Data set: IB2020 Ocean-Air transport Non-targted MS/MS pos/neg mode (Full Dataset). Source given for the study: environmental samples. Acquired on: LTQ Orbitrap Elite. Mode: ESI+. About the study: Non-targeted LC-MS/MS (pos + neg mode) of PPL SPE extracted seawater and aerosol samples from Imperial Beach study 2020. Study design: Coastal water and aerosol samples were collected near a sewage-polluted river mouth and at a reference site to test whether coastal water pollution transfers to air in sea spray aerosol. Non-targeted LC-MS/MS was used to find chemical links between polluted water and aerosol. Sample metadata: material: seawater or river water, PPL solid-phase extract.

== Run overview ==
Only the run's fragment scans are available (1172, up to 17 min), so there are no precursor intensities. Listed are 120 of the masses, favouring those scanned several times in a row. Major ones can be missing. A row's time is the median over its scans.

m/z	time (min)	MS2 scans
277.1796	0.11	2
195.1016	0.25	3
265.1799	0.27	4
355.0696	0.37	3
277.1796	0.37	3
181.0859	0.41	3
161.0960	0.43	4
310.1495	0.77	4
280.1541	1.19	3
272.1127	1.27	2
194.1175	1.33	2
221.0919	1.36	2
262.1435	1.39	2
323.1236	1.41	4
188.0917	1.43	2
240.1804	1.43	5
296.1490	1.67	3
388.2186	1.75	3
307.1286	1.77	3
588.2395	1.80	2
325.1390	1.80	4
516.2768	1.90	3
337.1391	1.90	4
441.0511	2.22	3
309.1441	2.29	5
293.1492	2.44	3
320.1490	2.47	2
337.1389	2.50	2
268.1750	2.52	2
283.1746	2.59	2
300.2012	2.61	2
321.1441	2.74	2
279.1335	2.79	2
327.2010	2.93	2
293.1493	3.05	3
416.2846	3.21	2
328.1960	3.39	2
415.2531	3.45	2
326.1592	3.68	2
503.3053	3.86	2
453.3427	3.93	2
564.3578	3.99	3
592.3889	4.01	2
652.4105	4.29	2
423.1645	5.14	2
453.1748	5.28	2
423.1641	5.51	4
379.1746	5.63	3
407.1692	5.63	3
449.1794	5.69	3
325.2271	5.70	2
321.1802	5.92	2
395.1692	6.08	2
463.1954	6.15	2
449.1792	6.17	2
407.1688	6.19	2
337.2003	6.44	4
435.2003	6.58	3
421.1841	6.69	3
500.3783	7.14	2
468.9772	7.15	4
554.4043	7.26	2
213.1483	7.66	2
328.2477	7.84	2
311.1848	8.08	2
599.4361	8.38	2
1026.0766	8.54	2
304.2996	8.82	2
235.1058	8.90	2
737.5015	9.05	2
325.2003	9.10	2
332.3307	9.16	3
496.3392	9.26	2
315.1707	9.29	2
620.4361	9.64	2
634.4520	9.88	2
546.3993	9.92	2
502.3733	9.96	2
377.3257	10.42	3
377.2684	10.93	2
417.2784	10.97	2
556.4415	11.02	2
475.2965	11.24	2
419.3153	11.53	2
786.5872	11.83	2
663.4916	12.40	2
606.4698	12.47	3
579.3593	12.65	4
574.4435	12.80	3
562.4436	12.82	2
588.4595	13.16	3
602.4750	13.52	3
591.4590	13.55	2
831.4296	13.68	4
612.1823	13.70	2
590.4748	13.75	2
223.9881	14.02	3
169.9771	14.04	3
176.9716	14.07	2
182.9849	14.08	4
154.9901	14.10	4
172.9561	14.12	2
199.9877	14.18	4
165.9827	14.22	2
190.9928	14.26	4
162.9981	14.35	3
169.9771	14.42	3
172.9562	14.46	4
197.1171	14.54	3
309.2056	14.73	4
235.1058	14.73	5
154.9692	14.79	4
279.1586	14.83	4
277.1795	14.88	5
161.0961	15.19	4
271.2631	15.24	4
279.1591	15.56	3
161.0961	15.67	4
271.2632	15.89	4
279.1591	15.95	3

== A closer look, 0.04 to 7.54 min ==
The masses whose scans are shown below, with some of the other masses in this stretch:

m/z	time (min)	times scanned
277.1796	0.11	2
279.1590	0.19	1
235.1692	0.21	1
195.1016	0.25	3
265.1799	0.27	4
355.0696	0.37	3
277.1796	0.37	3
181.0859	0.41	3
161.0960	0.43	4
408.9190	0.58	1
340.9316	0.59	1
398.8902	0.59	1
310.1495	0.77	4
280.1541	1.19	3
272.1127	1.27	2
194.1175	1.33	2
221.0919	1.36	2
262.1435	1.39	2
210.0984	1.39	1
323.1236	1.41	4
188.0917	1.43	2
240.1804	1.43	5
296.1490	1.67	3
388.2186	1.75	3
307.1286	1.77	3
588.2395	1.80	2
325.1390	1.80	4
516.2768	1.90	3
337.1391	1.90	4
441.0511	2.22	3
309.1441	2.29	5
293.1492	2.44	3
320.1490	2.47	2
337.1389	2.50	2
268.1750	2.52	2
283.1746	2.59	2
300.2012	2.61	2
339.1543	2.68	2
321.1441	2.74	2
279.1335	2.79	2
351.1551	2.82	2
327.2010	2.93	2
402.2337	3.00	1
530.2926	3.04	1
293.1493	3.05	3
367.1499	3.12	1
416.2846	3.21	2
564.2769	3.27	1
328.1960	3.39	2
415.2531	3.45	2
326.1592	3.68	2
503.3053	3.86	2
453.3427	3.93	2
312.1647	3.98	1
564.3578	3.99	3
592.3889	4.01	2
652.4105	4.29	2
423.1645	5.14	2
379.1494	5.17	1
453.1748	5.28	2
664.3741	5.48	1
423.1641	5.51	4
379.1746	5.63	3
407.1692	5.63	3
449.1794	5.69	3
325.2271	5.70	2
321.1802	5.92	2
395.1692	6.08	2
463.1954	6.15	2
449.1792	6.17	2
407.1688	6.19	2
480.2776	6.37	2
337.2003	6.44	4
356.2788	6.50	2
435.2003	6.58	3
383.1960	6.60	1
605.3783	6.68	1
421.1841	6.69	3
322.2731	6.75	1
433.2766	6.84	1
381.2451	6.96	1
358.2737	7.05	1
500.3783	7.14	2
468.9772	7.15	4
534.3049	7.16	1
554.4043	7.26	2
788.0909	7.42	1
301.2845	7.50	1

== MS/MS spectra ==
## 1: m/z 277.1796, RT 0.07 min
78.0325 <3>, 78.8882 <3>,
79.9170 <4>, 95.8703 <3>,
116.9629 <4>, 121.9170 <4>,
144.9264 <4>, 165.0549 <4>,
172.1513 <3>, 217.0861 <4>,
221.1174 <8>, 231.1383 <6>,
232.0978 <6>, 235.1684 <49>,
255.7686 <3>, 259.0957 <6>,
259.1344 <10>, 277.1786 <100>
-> Tentative composition C17H25O3+. Estimated probability 0.84.
Possible structures for C17H24O3 [M+H]+ (probability): 5,6-dibutoxy-2,3-dihydroinden-1-one, CCCCOc1cc2c(cc1OCCCC)C(=O)CC2, p=5%; CCC1(C)CCc2c(C)c(OC(C)=O)c(C)c(C)c2O1, p=5%; 1-(4-hexoxy-2-hydroxy-5-prop-2-enylphenyl)ethanone, C=CCc1cc(C(C)=O)c(O)cc1OCCCCCC, p=4%; other, p=86%
Peak assignments: 235.1684: C15H23O2+; 277.1786: C17H25O3+ (precursor)

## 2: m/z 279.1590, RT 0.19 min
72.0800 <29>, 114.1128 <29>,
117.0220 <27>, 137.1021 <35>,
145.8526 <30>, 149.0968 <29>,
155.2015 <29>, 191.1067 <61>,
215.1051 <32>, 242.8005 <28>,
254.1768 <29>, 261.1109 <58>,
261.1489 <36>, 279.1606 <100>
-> The ion is C16H23O4+. This scan alone may not settle the call.

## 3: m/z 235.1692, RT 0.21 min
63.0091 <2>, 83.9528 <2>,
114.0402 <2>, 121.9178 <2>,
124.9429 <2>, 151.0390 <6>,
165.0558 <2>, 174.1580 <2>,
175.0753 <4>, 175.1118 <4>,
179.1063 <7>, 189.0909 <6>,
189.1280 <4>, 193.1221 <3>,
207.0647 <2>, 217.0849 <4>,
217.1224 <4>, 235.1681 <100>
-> Tentative composition C15H23O2+.

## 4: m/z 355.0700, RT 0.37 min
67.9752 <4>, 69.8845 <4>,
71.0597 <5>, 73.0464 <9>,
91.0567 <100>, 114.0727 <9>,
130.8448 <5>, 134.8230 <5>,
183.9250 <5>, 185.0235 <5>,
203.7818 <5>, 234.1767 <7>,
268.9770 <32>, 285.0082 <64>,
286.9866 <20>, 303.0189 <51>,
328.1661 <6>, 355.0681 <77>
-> Reads as siloxane background ion. This scan alone may not settle the call. Estimated probability 0.93.

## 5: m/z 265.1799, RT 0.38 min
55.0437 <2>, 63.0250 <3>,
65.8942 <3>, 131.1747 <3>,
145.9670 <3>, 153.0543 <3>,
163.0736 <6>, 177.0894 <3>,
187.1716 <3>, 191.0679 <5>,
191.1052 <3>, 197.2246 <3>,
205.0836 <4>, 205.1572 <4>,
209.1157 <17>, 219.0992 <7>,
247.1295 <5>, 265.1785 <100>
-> The ion is C16H25O3+. This scan alone may not settle the call.

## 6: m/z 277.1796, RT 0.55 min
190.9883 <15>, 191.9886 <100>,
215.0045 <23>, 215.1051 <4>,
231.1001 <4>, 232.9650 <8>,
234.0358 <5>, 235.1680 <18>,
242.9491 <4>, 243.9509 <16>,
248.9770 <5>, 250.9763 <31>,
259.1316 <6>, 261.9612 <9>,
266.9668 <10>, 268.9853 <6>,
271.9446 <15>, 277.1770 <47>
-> The ion is C17H25O3+. This scan alone may not settle the call. Some main peaks are unassigned, so the spectrum may be mixed.

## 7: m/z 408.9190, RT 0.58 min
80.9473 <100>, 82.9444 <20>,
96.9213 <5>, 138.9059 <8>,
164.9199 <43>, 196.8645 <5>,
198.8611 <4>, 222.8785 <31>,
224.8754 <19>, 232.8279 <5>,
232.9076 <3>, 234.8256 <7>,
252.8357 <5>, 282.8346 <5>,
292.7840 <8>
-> Reads as inorganic or metal-containing ion. Estimated probability 0.80.

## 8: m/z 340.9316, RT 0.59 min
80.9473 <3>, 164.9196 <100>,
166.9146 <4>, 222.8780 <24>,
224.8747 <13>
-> Reads as inorganic or metal-containing ion. Estimated probability 0.80.

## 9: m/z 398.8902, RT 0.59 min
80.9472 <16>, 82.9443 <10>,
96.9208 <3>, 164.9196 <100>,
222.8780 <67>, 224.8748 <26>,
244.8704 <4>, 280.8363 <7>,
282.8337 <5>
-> Reads as inorganic or metal-containing ion. Estimated probability 0.80.

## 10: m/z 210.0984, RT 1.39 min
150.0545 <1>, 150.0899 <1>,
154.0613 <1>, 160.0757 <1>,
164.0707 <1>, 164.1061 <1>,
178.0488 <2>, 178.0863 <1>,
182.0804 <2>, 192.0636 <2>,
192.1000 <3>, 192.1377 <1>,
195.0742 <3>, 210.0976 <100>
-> Tentative composition C8H12N5O2+.

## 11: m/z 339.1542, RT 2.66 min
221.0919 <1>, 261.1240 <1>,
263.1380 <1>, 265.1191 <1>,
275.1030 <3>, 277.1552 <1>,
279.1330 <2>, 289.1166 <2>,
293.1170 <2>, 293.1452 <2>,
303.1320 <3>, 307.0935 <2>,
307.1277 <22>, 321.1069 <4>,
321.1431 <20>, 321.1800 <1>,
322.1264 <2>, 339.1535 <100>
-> The ion is C16H23N2O6+. This ion alone may not settle the call. Estimated probability 0.98.
Peak assignments: 221.0919: C11H13N2O3+; 263.1380: C14H19N2O3+; 279.1330: C14H19N2O4+; 289.1166: C15H17N2O4+; 303.1320: C16H19N2O4+; 307.1277: C15H19N2O5+; 321.1431: C16H21N2O5+; 322.1264: C16H20NO6+; 339.1535: C16H23N2O6+ (precursor)

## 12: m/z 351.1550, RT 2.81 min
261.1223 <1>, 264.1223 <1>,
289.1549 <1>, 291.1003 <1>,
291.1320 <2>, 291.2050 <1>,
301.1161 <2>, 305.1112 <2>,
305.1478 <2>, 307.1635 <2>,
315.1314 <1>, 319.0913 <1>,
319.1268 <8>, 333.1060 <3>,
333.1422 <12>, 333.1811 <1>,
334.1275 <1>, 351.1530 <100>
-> Tentative composition C17H23N2O6+. Estimated probability 0.75.
Peak assignments: 261.1223: C14H17N2O3+; 264.1223: C14H18NO4+; 291.1320: C15H19N2O4+; 301.1161: C16H17N2O4+; 305.1112: C15H17N2O5+; 305.1478: C16H21N2O4+; 307.1635: C16H23N2O4+; 315.1314: C17H19N2O4+; 319.1268: C16H19N2O5+; 333.1422: C17H21N2O5+; 334.1275: C17H20NO6+; 351.1530: C17H23N2O6+ (precursor)

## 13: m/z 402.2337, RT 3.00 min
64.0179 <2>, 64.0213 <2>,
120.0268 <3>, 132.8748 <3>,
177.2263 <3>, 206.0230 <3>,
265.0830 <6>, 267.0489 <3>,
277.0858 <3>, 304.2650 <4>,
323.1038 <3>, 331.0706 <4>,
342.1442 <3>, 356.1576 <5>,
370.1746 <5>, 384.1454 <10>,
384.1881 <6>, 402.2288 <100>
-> The ion is C17H32N5O6+. This scan alone may not settle the call.

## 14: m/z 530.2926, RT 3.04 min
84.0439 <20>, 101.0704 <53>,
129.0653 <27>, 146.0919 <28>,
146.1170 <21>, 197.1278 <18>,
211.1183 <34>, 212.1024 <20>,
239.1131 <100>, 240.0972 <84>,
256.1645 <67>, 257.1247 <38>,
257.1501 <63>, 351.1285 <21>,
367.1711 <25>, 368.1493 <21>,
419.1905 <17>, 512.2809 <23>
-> Likely formula C22H39N7O8 ([M+H]+, ion C22H40N7O8+). Estimated probability 0.98.
Peak assignments: 84.0439: C4H6NO+; 101.0704: C4H9N2O+; 129.0653: C5H9N2O2+; 146.0919: C5H12N3O2+; 146.1170: C7H16NO2+; 197.1278: C10H17N2O2+; 211.1183: C9H15N4O2+; 212.1024: C9H14N3O3+; 239.1131: C10H15N4O3+; 256.1645: C12H22N3O3+; 257.1247: C12H19NO5+•; 257.1501: C13H17N6+; 351.1285: C17H21NO7+•; 367.1711: C15H23N6O5+; 419.1905: C20H27N4O6+; 512.2809: C22H38N7O7+

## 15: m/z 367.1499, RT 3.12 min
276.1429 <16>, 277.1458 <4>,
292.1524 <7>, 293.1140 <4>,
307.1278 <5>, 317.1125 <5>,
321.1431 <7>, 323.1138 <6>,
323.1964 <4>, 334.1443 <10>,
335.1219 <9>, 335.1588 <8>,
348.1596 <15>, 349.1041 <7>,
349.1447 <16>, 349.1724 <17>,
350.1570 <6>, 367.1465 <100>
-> Tentative composition C17H23N2O7+. This scan alone may not settle the call.

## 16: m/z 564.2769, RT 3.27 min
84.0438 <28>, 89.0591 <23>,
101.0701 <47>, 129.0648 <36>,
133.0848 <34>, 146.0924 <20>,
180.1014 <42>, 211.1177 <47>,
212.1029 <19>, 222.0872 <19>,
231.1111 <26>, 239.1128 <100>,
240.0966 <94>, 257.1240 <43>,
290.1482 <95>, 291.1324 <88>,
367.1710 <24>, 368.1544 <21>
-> Likely formula C25H37N7O8 ([M+H]+, ion C25H38N7O8+). Estimated probability 0.97.
Possible structures for C25H37N7O8 [M+H]+ (probability): COC(=O)C(Cc1ccccc1)NC(=O)C(CCC(N)=O)NC(=O)C(CCC(N)=O)NC(=O)C(N)CCC(N)=O (in silico), p=21%; other, p=79%
Peak assignments: 84.0438: C4H6NO+; 89.0591: C4H9O2+; 101.0701: C4H9N2O+; 129.0648: C5H9N2O2+; 133.0848: C6H13O3+; 146.0924: C5H12N3O2+; 180.1014: C10H14NO2+; 211.1177: C9H15N4O2+; 231.1111: C13H15N2O2+; 239.1128: C10H15N4O3+; 240.0966: C10H14N3O4+; 257.1240: C10H17N4O4+; 290.1482: C15H20N3O3+; 291.1324: C15H19N2O4+; 367.1710: C15H23N6O5+; 368.1544: C15H22N5O6+

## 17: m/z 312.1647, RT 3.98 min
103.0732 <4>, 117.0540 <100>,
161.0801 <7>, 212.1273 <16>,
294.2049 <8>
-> Likely formula C12H22O8 ([M+NH4]+, ion C12H26NO8+). Estimated probability 0.99.
Possible structures for C12H22O8 [M+NH4]+ (probability): COC(=O)COCCOCCOCCOCC(=O)OC, p=23%; CC(O)C(=O)OCCOCCOCCOC(=O)C(C)O, p=9%; O=C(O)CCOCCOCCOCCOCCC(=O)O, p=9%; COCC(=O)OCCOCCOCCOC(=O)COC, p=9%; other, p=50%
Peak assignments: 117.0540: C5H9O3+; 161.0801: C7H13O4+; 212.1273: C11H18NO3+

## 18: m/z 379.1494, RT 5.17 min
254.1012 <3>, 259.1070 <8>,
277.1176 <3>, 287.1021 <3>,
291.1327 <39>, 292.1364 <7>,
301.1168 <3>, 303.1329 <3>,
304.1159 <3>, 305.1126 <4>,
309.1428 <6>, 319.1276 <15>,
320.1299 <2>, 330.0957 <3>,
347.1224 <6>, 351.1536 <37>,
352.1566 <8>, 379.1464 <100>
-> Tentative composition C18H23N2O7+. Estimated probability 0.82.
Peak assignments: 254.1012: C12H16NO5+; 259.1070: C14H15N2O3+; 277.1176: C14H17N2O4+; 287.1021: C15H15N2O4+; 291.1327: C15H19N2O4+; 301.1168: C16H17N2O4+; 303.1329: C16H19N2O4+; 304.1159: C16H18NO5+; 305.1126: C15H17N2O5+; 309.1428: C15H21N2O5+; 319.1276: C16H19N2O5+; 330.0957: C17H16NO6+; 347.1224: C17H19N2O6+; 351.1536: C17H23N2O6+; 379.1464: C18H23N2O7+ (precursor)

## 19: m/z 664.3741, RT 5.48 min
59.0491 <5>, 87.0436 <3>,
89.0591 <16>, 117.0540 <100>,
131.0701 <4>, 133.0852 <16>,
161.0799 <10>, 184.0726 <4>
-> Likely formula C28H54O16 ([M+NH4]+, ion C28H58NO16+). Estimated probability 0.99.
Possible structures for C28H54O16 [M+NH4]+ (probability): COC(=O)COCCOCCOCCOCCOCCOCCOCCOCCOCCOCCOCCOCC(=O)OC, p=46%; O=C(O)CCOCCOCCOCCOCCOCCOCCOCCOCCOCCOCCOCCOCCC(=O)O, p=20%; other, p=34%
Peak assignments: 59.0491: C3H7O+; 89.0591: C4H9O2+; 117.0540: C5H9O3+; 133.0852: C6H13O3+; 161.0799: C7H13O4+

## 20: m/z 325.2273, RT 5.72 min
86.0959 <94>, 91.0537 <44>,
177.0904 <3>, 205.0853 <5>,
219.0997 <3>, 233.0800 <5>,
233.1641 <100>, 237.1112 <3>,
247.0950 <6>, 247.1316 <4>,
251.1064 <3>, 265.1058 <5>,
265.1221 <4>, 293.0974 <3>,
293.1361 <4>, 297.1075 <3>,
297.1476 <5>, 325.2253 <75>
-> Likely Denatonium, CC[N+](CC)(CC(=O)Nc1c(C)cccc1C)Cc1ccccc1 (C21H29N2O, [M]+). This scan alone may not settle the call. Estimated probability 0.84.
Possible structures for C21H29N2O [M]+ (probability): Denatonium, CC[N+](CC)(CC(=O)Nc1c(C)cccc1C)Cc1ccccc1, p=84%; other, p=16%
Peak assignments: 86.0959: C5H12N+; 91.0537: C7H7+ benzyl/tropylium; 233.1641: C14H21N2O+; 325.2253: C21H29N2O+ (precursor)

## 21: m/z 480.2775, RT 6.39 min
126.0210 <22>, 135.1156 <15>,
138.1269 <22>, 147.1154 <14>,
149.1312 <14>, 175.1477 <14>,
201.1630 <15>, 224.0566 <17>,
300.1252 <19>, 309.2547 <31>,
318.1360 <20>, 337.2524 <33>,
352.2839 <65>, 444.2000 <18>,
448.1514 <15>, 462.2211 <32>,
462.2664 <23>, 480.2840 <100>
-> Tentative composition C26H42NO5S+. Estimated probability 0.84.
Peak assignments: 126.0210: C2H8NO3S+; 135.1156: C10H15+; 138.1269: C9H16N+; 147.1154: C11H15+; 149.1312: C11H17+; 175.1477: C13H19+; 201.1630: C15H21+; 300.1252: C14H22NO4S+; 318.1360: C14H24NO5S+; 352.2839: C21H38NO3+; 462.2664: C26H40NO4S+

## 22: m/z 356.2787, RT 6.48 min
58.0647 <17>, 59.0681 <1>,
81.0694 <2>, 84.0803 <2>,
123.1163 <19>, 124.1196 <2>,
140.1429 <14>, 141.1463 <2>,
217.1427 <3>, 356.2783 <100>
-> The ion is C20H38NO4+. Estimated probability 1.00.
Peak assignments: 58.0647: C3H8N+; 81.0694: C6H9+; 84.0803: C5H10N+; 123.1163: C9H15+; 140.1429: C9H18N+; 217.1427: C11H21O4+; 356.2783: C20H38NO4+ (precursor)

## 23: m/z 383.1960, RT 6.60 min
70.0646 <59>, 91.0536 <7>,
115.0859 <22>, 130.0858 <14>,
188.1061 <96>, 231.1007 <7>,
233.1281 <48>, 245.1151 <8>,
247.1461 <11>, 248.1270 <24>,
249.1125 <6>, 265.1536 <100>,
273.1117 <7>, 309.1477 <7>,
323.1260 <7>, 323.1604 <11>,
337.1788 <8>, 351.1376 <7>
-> Likely formula C22H26N2O4 ([M+H]+, ion C22H27N2O4+). Estimated probability 0.96.
Possible structures for C22H26N2O4 [M+H]+ (probability): COC(=O)C(CCCNC(=O)Cc1ccccc1)NC(=O)Cc1ccccc1 (in silico), p=15%; other, p=85%
Peak assignments: 70.0646: C4H8N+; 91.0536: C7H7+; 115.0859: C5H11N2O+; 130.0858: C6H12NO2+; 188.1061: C12H14NO+; 231.1007: C14H15O3+; 233.1281: C13H17N2O2+; 245.1151: C15H17O3+; 247.1461: C19H19+; 248.1270: C14H18NO3+; 265.1536: C14H21N2O3+; 273.1117: C16H17O4+; 309.1477: C20H21O3+; 323.1260: C20H19O4+

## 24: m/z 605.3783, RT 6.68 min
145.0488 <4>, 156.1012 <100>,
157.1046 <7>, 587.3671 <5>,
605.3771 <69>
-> Tentative composition C33H53N2O8+. Estimated probability 0.56.
Peak assignments: 145.0488: C6H9O4+; 156.1012: C8H14NO2+; 587.3671: C33H51N2O7+; 605.3771: C33H53N2O8+ (precursor)

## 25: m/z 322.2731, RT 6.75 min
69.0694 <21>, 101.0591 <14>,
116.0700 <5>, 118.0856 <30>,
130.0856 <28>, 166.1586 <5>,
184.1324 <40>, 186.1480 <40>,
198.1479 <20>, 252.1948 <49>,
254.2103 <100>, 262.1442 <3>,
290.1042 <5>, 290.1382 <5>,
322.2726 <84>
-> Likely formula C20H35NO2 ([M+H]+, ion C20H36NO2+). Estimated probability 0.88.
Peak assignments: 69.0694: C5H9+; 101.0591: C5H9O2+; 116.0700: C5H10NO2+; 118.0856: C5H12NO2+; 130.0856: C6H12NO2+; 166.1586: C11H20N+; 184.1324: C10H18NO2+; 186.1480: C10H20NO2+; 198.1479: C11H20NO2+; 252.1948: C15H26NO2+; 254.2103: C15H28NO2+; 322.2726: C20H36NO2+ (precursor)

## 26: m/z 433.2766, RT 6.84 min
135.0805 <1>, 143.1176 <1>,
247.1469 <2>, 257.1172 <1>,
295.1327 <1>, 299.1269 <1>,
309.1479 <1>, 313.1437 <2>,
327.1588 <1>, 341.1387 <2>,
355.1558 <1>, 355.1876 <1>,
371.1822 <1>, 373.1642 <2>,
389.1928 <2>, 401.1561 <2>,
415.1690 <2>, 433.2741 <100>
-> The ion is C20H42NaO8+. This ion alone may not settle the call.

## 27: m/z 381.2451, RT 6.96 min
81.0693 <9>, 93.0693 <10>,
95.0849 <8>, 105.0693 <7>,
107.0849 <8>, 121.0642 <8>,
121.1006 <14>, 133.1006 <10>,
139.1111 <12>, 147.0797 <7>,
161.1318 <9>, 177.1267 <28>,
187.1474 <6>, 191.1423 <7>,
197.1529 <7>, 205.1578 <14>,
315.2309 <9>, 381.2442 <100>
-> Candidate ion formulas, none certain: C22H37O3S+ 0.59. Under C22H37O3S+: assigned product ions: 315.2309 C21H31O2+, 205.1578 C14H21O+, 197.1529 C12H21O2+, 191.1423 C13H19O+, 187.1474 C14H19+, 177.1267 C12H17O+, 161.1318 C12H17+, 147.0797 C10H11O+, 139.1111 C9H15O+, 133.1006 C10H13+, 121.1006 C9H13+, 121.0642 C8H9O+, 107.0849 C8H11+, 105.0693 C8H9+, 95.0849 C7H11+, 93.0693 C7H9+, 81.0693 C6H9+.

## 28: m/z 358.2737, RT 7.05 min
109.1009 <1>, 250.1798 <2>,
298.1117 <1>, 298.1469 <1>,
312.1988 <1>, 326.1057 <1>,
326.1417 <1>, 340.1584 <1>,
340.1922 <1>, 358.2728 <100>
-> Tentative composition C23H36NO2+. This scan alone may not settle the call.

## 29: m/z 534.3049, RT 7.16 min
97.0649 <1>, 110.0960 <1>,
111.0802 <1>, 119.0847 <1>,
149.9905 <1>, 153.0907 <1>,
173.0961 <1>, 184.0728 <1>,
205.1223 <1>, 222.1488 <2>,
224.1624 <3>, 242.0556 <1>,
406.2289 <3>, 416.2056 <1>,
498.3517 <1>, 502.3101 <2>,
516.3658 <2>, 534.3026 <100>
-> By mass alone: 153.0907 C9H13O2+, 119.0847 C9H11+, 111.0802 C7H11O+, 110.0960 C7H12N+.

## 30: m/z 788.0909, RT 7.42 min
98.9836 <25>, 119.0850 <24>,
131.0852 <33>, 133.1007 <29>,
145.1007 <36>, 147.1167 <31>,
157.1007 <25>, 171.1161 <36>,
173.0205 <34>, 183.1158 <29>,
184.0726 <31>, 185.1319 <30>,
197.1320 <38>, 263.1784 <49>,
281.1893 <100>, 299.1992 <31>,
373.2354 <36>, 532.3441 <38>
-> By mass alone: 171.1161 C13H15+, 157.1007 C12H13+, 145.1007 C11H13+, 133.1007 C10H13+, 131.0852 C10H11+, 119.0850 C9H11+.

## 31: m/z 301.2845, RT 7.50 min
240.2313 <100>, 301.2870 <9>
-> Likely formula C17H36N2O2 ([M+H]+, ion C17H37N2O2+). Estimated probability 0.97.
Peak assignments: 240.2313: C15H30NO+; 301.2870: C17H37N2O2+ (precursor)

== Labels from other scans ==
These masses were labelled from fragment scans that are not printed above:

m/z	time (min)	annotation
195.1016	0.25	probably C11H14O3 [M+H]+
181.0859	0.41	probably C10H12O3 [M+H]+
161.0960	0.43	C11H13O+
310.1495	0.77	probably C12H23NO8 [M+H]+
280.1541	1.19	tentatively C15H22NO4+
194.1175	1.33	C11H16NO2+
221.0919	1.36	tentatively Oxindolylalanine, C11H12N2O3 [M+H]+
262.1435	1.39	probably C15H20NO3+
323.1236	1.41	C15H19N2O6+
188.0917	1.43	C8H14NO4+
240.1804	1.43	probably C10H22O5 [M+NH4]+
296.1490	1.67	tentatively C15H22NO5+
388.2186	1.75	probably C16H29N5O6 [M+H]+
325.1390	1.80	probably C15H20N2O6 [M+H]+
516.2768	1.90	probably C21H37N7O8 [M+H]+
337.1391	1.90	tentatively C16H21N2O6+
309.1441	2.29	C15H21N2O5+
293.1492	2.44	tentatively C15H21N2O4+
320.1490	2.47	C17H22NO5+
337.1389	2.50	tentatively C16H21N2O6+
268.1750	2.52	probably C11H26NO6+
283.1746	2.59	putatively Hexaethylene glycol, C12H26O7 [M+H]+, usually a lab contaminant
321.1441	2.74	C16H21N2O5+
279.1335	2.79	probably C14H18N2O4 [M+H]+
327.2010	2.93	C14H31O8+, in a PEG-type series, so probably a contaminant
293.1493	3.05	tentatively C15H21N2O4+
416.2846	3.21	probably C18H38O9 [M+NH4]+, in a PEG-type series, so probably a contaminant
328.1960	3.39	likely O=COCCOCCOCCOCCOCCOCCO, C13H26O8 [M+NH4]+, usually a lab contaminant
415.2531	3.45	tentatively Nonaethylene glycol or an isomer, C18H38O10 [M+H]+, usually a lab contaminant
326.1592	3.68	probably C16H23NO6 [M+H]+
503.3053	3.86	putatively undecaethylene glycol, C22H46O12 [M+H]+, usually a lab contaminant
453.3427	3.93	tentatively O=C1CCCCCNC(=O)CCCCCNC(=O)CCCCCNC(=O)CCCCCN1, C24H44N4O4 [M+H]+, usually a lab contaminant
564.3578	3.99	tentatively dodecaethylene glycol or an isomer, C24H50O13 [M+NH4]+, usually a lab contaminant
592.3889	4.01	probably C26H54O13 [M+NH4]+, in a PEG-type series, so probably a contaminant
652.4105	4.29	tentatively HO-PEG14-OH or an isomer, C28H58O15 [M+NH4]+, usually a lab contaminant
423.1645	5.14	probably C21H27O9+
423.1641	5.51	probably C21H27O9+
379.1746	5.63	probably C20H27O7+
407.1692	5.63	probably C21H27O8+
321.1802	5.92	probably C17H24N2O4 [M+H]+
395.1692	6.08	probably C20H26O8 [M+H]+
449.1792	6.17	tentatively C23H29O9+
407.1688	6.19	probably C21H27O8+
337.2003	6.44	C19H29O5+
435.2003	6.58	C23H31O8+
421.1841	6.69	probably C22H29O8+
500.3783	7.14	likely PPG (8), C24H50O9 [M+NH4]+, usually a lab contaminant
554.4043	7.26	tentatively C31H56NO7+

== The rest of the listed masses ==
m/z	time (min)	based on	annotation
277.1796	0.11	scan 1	tentatively C17H25O3+
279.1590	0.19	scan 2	probably C16H23O4+
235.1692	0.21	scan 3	tentatively C15H23O2+
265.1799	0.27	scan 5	probably C16H25O3+
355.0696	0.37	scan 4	probably a siloxane background ion
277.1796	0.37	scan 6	probably C17H25O3+ (the spectrum may be mixed)
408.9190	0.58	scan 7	probably an inorganic or metal-containing ion
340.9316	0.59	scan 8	probably an inorganic or metal-containing ion
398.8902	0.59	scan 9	probably an inorganic or metal-containing ion
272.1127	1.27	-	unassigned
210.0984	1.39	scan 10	tentatively C8H12N5O2+
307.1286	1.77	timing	probably [M+H-H2O]+ of the molecule that gives 325.1390 (C15H20N2O6)
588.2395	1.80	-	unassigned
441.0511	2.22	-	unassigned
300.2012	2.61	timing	probably [M+NH4]+ of the molecule that gives 283.1746 (putatively Hexaethylene glycol), usually a lab contaminant
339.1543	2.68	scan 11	probably C16H23N2O6+
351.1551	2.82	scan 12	tentatively C17H23N2O6+
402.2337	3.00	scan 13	probably C17H32N5O6+
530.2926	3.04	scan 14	probably C22H39N7O8 [M+H]+
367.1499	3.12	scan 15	tentatively C17H23N2O7+
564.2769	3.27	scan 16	probably C25H37N7O8 [M+H]+
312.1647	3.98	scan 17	probably C12H22O8 [M+NH4]+
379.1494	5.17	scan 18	tentatively C18H23N2O7+
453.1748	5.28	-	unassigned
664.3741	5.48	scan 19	probably C28H54O16 [M+NH4]+
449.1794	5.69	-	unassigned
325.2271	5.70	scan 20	likely Denatonium, C21H29N2O [M]+, usually a lab contaminant
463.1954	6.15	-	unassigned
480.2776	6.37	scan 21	tentatively C26H42NO5S+
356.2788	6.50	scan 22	C20H38NO4+
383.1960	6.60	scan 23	probably C22H26N2O4 [M+H]+
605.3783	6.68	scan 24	tentatively C33H53N2O8+
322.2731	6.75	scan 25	probably C20H35NO2 [M+H]+
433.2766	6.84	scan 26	probably C20H42NaO8+
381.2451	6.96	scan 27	unassigned
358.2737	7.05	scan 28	tentatively C23H36NO2+
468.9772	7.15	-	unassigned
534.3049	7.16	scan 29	unassigned
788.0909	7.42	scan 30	unassigned
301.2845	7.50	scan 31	probably C17H36N2O2 [M+H]+

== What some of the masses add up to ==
- At 1.80 min, 2 masses probably come from one molecule, C15H20N2O6: 325.1390 [M+H]+ and 307.1286 [M+H-H2O]+.
- At 2.59 min, 2 masses probably come from one molecule, putatively Hexaethylene glycol (C12H26O7), usually a lab contaminant: 283.1746 [M+H]+ and 300.2012 [M+NH4]+.